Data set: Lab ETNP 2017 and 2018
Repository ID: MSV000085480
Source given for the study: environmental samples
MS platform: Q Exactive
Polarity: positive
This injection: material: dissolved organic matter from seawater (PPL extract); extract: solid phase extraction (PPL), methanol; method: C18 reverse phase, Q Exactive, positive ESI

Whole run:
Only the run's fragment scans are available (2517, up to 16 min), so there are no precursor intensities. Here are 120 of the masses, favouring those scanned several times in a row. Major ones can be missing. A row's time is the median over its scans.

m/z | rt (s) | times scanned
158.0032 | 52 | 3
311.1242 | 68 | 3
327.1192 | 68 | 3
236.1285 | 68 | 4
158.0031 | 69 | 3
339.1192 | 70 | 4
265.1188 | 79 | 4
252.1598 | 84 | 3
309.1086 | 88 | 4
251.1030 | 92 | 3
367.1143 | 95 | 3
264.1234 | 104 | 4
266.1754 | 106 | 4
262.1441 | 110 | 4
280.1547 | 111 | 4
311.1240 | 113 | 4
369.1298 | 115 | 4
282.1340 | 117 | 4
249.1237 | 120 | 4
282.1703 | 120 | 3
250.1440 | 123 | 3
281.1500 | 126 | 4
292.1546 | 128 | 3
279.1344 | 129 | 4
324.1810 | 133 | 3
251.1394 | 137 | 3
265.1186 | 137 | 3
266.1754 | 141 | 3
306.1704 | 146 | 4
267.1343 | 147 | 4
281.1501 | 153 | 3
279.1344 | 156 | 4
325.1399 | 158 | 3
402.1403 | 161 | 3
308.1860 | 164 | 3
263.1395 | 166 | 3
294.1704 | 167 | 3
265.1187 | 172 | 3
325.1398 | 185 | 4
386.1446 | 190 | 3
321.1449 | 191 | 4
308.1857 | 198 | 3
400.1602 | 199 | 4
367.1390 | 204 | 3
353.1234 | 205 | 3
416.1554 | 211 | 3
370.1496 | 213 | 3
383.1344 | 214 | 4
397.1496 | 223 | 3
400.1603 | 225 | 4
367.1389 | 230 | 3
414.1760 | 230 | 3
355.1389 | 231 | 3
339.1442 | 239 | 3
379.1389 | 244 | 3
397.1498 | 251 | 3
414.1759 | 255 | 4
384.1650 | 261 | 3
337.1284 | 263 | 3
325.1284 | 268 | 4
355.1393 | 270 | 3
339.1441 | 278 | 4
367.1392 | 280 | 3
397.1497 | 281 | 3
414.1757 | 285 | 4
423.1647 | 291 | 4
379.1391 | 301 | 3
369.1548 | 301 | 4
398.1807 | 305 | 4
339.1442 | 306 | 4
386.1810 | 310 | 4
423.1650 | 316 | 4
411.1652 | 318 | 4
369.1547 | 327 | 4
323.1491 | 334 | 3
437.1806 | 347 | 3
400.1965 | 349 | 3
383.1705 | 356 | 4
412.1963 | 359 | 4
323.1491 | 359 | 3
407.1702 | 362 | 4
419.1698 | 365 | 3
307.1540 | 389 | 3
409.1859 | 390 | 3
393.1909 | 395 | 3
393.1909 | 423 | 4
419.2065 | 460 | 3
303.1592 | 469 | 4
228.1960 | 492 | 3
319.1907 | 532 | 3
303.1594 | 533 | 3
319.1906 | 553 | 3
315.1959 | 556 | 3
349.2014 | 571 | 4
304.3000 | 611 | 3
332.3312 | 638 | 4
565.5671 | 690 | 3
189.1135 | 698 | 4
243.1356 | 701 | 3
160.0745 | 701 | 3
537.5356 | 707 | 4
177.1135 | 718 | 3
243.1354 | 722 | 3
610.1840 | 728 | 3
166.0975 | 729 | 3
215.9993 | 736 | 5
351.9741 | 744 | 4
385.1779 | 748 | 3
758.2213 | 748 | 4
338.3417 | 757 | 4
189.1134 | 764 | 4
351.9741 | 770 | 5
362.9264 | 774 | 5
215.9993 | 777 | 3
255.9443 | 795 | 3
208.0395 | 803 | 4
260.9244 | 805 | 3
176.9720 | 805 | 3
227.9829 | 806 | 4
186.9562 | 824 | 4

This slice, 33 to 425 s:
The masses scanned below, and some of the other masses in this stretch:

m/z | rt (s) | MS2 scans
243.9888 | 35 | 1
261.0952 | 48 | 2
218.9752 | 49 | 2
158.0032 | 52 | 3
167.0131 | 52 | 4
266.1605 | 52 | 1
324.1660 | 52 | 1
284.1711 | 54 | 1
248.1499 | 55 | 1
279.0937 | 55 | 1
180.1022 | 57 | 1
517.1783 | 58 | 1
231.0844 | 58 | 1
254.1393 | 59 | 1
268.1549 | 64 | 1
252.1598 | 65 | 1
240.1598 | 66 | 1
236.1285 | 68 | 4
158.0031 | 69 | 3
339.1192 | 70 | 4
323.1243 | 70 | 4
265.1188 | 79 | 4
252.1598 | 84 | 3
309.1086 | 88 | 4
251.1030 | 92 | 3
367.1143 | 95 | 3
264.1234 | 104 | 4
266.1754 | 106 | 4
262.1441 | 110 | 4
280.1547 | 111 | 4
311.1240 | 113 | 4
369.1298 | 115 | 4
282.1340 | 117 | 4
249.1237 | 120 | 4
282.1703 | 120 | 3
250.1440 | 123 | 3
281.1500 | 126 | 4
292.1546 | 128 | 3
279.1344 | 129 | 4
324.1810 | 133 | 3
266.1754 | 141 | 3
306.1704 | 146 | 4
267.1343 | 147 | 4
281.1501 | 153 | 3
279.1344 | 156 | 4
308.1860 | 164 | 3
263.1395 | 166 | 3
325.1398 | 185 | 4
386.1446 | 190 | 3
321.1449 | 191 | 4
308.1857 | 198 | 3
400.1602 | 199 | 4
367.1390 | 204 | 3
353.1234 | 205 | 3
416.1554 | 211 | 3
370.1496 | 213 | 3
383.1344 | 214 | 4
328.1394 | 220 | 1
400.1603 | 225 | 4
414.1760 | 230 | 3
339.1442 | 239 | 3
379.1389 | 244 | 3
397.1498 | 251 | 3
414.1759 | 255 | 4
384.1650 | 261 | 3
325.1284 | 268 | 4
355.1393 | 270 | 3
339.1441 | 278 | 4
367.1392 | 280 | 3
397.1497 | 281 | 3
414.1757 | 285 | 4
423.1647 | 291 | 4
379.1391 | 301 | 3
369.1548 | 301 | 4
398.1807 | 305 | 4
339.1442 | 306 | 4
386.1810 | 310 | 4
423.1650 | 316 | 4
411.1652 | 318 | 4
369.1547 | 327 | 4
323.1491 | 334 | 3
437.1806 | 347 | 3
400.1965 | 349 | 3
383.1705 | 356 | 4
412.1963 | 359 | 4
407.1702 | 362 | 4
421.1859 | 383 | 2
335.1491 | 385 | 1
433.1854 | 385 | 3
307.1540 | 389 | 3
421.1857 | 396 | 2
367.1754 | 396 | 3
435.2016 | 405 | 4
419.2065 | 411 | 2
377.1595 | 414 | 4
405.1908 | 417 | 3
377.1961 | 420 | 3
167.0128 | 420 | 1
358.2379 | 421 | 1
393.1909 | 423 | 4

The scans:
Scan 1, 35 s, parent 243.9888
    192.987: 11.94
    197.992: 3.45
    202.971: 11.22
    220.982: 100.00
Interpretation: Reads as inorganic or metal-containing ion.

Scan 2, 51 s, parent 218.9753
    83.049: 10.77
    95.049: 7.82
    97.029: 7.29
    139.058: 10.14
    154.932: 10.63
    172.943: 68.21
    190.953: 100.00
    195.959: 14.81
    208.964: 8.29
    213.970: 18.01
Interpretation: Reads as inorganic or metal-containing ion.

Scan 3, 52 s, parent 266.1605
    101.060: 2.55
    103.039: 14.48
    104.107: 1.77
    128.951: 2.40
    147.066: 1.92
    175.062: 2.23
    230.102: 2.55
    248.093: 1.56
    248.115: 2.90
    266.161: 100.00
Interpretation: Precursor loses C6H10O5 to 104.107. By mass alone: 104.107 C5H14NO+, 103.039 C4H7O3+, 101.060 C5H9O2+. Candidate ion formulas, none certain: C11H24NO6+ 0.19. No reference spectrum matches.

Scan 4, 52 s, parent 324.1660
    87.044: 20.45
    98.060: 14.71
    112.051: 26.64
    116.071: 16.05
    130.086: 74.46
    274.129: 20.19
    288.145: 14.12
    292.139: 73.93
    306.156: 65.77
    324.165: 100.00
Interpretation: Precursor loses H2O to 306.156, CH4O to 292.139, 2 H2O to 288.145. Likely formula C13H25NO8 ([M+H]+, ion C13H26NO8+). This scan alone may not settle the call.

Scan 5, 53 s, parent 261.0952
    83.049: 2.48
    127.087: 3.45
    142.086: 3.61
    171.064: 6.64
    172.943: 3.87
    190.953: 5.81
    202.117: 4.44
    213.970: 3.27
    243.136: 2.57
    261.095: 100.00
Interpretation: Tentative composition C9H18NaO7+. This scan alone may not settle the call.

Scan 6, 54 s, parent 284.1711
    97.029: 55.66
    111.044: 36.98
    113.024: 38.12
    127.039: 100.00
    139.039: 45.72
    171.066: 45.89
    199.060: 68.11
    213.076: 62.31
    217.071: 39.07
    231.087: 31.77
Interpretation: No formula scored well. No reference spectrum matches.

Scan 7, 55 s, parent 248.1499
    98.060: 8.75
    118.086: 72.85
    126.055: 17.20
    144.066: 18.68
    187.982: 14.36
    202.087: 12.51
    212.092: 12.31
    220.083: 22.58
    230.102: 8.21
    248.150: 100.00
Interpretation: By mass alone: 144.066 C6H10NO3+, 118.086 C5H12NO2+, 98.060 C5H8NO+. No formula scored well. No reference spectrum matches.

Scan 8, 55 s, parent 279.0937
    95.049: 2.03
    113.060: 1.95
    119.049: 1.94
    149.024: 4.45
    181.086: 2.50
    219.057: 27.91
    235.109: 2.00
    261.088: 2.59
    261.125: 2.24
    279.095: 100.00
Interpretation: Tentative composition C18H16OP+.

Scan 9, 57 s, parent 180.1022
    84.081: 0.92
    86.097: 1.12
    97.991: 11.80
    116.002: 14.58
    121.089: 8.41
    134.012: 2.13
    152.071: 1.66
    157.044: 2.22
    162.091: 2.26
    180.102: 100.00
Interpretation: Precursor loses H2O to 162.091, C2H4 to 152.071. Tentative composition C10H14NO2+.

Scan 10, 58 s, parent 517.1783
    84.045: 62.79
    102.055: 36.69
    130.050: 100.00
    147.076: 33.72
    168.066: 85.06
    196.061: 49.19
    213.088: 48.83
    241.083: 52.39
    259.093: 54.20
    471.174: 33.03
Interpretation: Precursor loses CH2O2 to 471.174. Tentative composition C20H29N4O12+.

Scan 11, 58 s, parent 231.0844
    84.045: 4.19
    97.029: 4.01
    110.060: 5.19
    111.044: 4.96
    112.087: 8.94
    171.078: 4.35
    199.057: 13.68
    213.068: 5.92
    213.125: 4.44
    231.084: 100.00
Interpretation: Precursor loses CH4O to 199.057. The ion is C8H16NaO6+. This scan alone may not settle the call.

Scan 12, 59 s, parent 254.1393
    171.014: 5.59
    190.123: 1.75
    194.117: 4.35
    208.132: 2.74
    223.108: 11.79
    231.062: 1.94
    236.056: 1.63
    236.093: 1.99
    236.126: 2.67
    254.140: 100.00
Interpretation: Precursor loses C2H4O2 to 194.117, CH2O2 + H2O to 190.123. Tentative composition C13H20NO4+. This scan alone may not settle the call.

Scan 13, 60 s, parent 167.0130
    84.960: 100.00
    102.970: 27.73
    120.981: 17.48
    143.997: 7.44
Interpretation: Reads as inorganic or metal-containing ion.

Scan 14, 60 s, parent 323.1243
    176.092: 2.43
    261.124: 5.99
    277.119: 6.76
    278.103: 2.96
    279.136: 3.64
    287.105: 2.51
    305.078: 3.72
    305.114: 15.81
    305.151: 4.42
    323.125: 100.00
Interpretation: Precursor loses H2O to 305.114, CO2 to 279.136, CH3NO to 278.103, CH2O2 to 277.119. The ion is C15H19N2O6+. This scan alone may not settle the call.

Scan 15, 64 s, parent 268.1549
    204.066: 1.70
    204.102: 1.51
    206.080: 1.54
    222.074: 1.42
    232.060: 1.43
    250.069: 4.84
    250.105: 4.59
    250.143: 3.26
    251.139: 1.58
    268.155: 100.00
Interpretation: Tentative composition C14H22NO4+.

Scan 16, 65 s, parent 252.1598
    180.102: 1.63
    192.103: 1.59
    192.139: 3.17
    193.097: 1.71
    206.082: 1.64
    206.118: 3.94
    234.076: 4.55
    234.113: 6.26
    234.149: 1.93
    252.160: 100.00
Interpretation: Precursor loses H2O to 234.149, C2H6O to 206.118, C2H4O2 to 192.139. Tentative composition C14H22NO3+. This scan alone may not settle the call.

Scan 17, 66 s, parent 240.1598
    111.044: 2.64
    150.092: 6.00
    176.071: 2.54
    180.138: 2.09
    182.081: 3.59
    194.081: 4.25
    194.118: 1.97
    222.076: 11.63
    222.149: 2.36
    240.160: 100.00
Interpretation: Precursor loses H2O to 222.149, C2H6O to 194.118, C2H4O2 to 180.138. The ion is C13H22NO3+. This scan alone may not settle the call.

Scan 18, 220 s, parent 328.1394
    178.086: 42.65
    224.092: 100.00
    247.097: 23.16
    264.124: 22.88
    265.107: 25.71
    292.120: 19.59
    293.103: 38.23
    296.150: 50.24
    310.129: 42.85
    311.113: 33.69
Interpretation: Precursor loses NH3 to 311.113, H2O to 310.129, H2O + NH3 to 293.103, CH2O2 + H2O to 264.124. The ion is C15H22NO7+. This scan alone may not settle the call.

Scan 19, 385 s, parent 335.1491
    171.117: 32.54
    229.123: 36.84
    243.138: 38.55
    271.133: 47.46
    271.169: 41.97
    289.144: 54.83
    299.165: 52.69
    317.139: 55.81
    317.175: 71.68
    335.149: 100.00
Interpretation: Precursor loses H2O to 317.139, CH2O2 to 289.144, CH2O2 + H2O to 271.133. The ion is C18H23O6+.

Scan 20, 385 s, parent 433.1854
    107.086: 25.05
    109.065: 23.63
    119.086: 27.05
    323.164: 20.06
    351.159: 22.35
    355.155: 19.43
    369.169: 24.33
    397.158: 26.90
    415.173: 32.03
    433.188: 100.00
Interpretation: Precursor loses CH2O2 + H2O to 369.169. Likely formula C23H28O8 ([M+H]+, ion C23H29O8+).

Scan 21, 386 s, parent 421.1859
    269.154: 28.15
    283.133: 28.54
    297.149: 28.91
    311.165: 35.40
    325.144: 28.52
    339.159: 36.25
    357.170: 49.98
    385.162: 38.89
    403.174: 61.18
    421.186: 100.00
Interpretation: Precursor loses CH2O2 + H2O to 357.170. Likely formula C22H28O8 ([M+H]+, ion C22H29O8+).
Possible structures for C22H28O8 [M+H]+ (probability):
  CC1CC12C(=O)C1=C(C(=O)C2O)C2(C)CCCC(C)(CC(=O)O)C2C(O)C1OC=O 0.10
  other 0.90

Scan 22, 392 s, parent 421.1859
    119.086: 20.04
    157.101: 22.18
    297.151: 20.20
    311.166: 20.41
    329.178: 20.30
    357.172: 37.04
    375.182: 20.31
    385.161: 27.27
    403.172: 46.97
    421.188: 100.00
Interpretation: The ion is C22H29O8+.

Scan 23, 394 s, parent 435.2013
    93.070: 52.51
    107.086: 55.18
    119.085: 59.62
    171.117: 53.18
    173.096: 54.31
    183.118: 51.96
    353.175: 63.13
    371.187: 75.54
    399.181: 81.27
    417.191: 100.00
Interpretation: Precursor loses H2O to 417.191, 2 H2O to 399.181. Likely formula C23H30O8 ([M+H]+, ion C23H31O8+).

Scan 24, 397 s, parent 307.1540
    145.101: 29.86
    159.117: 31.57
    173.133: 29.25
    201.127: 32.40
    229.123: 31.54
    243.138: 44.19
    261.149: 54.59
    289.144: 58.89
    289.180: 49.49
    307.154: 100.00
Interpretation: Precursor loses H2O to 289.144, CH2O2 to 261.149, CH2O2 + H2O to 243.138, C6H10O5 to 145.101. Likely formula C17H22O5 ([M+H]+, ion C17H23O5+).

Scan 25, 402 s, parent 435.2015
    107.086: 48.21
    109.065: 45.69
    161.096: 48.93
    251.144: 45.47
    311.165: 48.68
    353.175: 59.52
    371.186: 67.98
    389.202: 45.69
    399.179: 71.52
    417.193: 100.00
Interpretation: Precursor loses CH2O2 + H2O to 371.186. Likely formula C23H30O8 ([M+H]+, ion C23H31O8+).

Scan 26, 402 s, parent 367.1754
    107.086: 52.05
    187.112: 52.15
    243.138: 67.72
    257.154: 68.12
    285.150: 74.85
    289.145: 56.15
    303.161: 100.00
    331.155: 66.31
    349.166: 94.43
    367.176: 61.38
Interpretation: Precursor loses H2O to 349.166, 2 H2O to 331.155, CH2O2 + H2O to 303.161, C6H12O6 to 187.112. Likely formula C19H26O7 ([M+H]+, ion C19H27O7+).

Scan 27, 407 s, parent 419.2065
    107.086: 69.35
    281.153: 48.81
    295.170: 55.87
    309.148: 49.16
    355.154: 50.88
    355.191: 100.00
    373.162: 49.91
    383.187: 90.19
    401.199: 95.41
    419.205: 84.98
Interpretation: Precursor loses 2 H2O to 383.187, CH2O2 + H2O to 355.191. Likely formula C23H30O7 ([M+H]+, ion C23H31O7+).

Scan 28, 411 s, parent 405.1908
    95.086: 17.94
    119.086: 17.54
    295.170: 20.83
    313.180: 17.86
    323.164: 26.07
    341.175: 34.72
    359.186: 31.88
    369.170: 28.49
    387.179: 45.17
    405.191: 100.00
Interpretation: Precursor loses H2O to 387.179, 2 H2O to 369.170, CH2O2 to 359.186, CH2O2 + H2O to 341.175. Likely formula C22H28O7 ([M+H]+, ion C22H29O7+).

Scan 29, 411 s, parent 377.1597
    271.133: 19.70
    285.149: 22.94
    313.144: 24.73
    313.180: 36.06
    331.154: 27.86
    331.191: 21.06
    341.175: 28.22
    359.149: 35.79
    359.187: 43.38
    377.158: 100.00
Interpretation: Precursor loses H2O to 359.149, CH2O2 to 331.154, CH2O2 + H2O to 313.144. The ion is C20H25O7+.

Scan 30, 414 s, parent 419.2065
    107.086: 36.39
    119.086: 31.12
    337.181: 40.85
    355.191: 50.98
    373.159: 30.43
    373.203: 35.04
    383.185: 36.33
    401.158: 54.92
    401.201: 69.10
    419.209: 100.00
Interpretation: Precursor loses 2 H2O to 383.185, CH2O2 + H2O to 355.191. Tentative composition C23H31O7+.

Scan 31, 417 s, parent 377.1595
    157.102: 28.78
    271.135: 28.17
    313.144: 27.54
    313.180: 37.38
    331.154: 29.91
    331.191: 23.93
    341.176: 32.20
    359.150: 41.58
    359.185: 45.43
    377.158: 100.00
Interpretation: Precursor loses H2O to 359.150, CH2O2 to 331.154, CH2O2 + H2O to 313.144. The ion is C20H25O7+.

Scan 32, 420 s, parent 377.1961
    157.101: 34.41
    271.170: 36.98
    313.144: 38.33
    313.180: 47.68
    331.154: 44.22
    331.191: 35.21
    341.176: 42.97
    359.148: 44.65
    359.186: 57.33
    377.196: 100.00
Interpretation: Precursor loses H2O to 359.186, 2 H2O to 341.176, C2H6O to 331.154, CH2O2 + H2O to 313.180. Likely formula C21H28O6 ([M+H]+, ion C21H29O6+).

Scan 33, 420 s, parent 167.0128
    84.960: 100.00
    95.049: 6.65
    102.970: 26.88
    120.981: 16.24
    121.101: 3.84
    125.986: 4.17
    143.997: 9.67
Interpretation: Reads as inorganic or metal-containing ion.

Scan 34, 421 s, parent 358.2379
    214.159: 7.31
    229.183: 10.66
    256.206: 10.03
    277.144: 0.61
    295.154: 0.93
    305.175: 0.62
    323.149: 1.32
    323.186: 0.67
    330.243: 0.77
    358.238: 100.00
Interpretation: Candidate ion formulas, none certain: C22H32NO3+ 0.76. If right, neutral C22H31NO3, [M+H]+. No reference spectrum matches.

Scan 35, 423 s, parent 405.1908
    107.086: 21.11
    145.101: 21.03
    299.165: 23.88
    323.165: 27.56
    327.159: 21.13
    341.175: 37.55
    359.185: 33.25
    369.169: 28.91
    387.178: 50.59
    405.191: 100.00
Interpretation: Precursor loses 2 H2O to 369.169, CH2O2 to 359.185, CH2O2 + H2O to 341.175. Likely formula C22H28O7 ([M+H]+, ion C22H29O7+).

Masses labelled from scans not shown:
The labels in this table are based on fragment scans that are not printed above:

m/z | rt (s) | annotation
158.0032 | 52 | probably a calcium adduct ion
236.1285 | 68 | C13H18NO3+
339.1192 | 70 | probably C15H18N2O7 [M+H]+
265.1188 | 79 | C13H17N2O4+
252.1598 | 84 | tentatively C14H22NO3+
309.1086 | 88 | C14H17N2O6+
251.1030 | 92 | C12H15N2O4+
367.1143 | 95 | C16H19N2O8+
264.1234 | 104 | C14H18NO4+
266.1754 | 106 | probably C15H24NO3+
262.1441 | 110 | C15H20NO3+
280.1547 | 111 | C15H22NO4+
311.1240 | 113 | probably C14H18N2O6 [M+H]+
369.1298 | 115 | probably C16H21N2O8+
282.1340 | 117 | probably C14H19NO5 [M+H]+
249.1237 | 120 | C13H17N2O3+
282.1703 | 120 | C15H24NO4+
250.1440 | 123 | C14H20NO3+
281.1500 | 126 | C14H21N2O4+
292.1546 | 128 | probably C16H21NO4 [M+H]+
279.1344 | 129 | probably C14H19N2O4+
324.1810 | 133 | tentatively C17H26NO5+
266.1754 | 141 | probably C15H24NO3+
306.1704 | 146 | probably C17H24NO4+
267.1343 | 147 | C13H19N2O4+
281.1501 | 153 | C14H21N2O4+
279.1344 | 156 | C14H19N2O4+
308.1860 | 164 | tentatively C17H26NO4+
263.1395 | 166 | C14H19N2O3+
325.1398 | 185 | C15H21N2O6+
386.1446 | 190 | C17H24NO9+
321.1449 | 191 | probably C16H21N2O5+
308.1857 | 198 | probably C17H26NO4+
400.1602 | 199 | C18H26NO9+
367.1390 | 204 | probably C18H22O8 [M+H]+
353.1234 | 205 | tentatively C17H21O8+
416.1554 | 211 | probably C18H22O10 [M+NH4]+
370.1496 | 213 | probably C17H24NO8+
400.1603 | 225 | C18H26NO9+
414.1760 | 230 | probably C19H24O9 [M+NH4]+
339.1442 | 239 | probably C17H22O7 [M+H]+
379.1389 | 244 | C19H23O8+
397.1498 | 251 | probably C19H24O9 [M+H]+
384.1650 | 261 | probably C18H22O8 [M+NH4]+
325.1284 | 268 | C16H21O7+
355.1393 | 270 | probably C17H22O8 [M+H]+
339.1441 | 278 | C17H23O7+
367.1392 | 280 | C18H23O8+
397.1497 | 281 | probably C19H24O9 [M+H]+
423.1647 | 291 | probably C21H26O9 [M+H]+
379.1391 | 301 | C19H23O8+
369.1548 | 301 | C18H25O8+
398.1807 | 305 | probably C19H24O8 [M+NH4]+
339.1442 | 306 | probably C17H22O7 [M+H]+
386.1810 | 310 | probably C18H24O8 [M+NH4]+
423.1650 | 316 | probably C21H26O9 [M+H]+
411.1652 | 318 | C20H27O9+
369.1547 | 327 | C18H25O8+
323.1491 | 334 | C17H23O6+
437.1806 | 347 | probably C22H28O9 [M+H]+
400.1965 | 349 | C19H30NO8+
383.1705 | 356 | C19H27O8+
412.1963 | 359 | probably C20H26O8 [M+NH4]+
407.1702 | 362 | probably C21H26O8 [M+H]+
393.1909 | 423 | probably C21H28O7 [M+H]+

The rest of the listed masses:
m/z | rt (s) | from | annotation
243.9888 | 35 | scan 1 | probably an inorganic or metal-containing ion
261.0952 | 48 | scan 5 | tentatively C9H18NaO7+
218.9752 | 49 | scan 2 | probably an inorganic or metal-containing ion
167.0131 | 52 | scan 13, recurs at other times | probably an inorganic or metal-containing ion (perhaps background, or a peak's tail)
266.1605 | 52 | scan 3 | unknown
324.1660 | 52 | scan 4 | probably C13H25NO8 [M+H]+
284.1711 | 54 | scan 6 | unknown
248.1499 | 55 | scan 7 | unknown
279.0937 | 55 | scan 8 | tentatively C18H16OP+
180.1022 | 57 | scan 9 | tentatively C10H14NO2+
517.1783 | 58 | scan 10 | tentatively C20H29N4O12+
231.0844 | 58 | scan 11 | probably C8H16NaO6+
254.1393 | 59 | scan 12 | tentatively C13H20NO4+
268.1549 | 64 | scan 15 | tentatively C14H22NO4+
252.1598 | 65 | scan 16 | tentatively C14H22NO3+
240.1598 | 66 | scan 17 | probably C13H22NO3+
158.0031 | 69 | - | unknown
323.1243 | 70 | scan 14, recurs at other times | probably C15H19N2O6+ (perhaps background, or a peak's tail)
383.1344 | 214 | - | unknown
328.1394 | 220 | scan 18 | probably C15H22NO7+
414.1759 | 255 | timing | probably [M+NH4]+ of the molecule that gives 397.1498 (C19H24O9)
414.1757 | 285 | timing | probably [M+NH4]+ of the molecule that gives 397.1497 (C19H24O9)
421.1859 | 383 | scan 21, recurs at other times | probably C22H28O8 [M+H]+ (perhaps background, or a peak's tail)
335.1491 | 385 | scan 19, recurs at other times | C18H23O6+ (perhaps background, or a peak's tail)
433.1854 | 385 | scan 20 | probably C23H28O8 [M+H]+
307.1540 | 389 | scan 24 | probably C17H22O5 [M+H]+
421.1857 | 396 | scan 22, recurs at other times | probably C22H29O8+ (perhaps background, or a peak's tail)
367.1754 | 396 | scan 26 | probably C19H26O7 [M+H]+
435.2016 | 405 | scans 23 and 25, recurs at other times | probably C23H30O8 [M+H]+ (perhaps background, or a peak's tail)
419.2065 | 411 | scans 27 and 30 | probably C23H30O7 [M+H]+
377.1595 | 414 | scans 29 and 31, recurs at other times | C20H25O7+ (perhaps background, or a peak's tail)
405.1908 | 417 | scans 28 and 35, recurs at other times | probably C22H28O7 [M+H]+ (perhaps background, or a peak's tail)
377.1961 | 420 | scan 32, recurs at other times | probably C21H28O6 [M+H]+ (perhaps background, or a peak's tail)
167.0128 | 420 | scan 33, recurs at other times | probably an inorganic or metal-containing ion (perhaps background, or a peak's tail)
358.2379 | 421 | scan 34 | unknown

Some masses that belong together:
- At 251 s, 2 masses probably come from one molecule, C19H24O9: 397.1498 [M+H]+ and 414.1759 [M+NH4]+.
- At 281 s, 2 masses probably come from one molecule, C19H24O9: 397.1497 [M+H]+ and 414.1757 [M+NH4]+.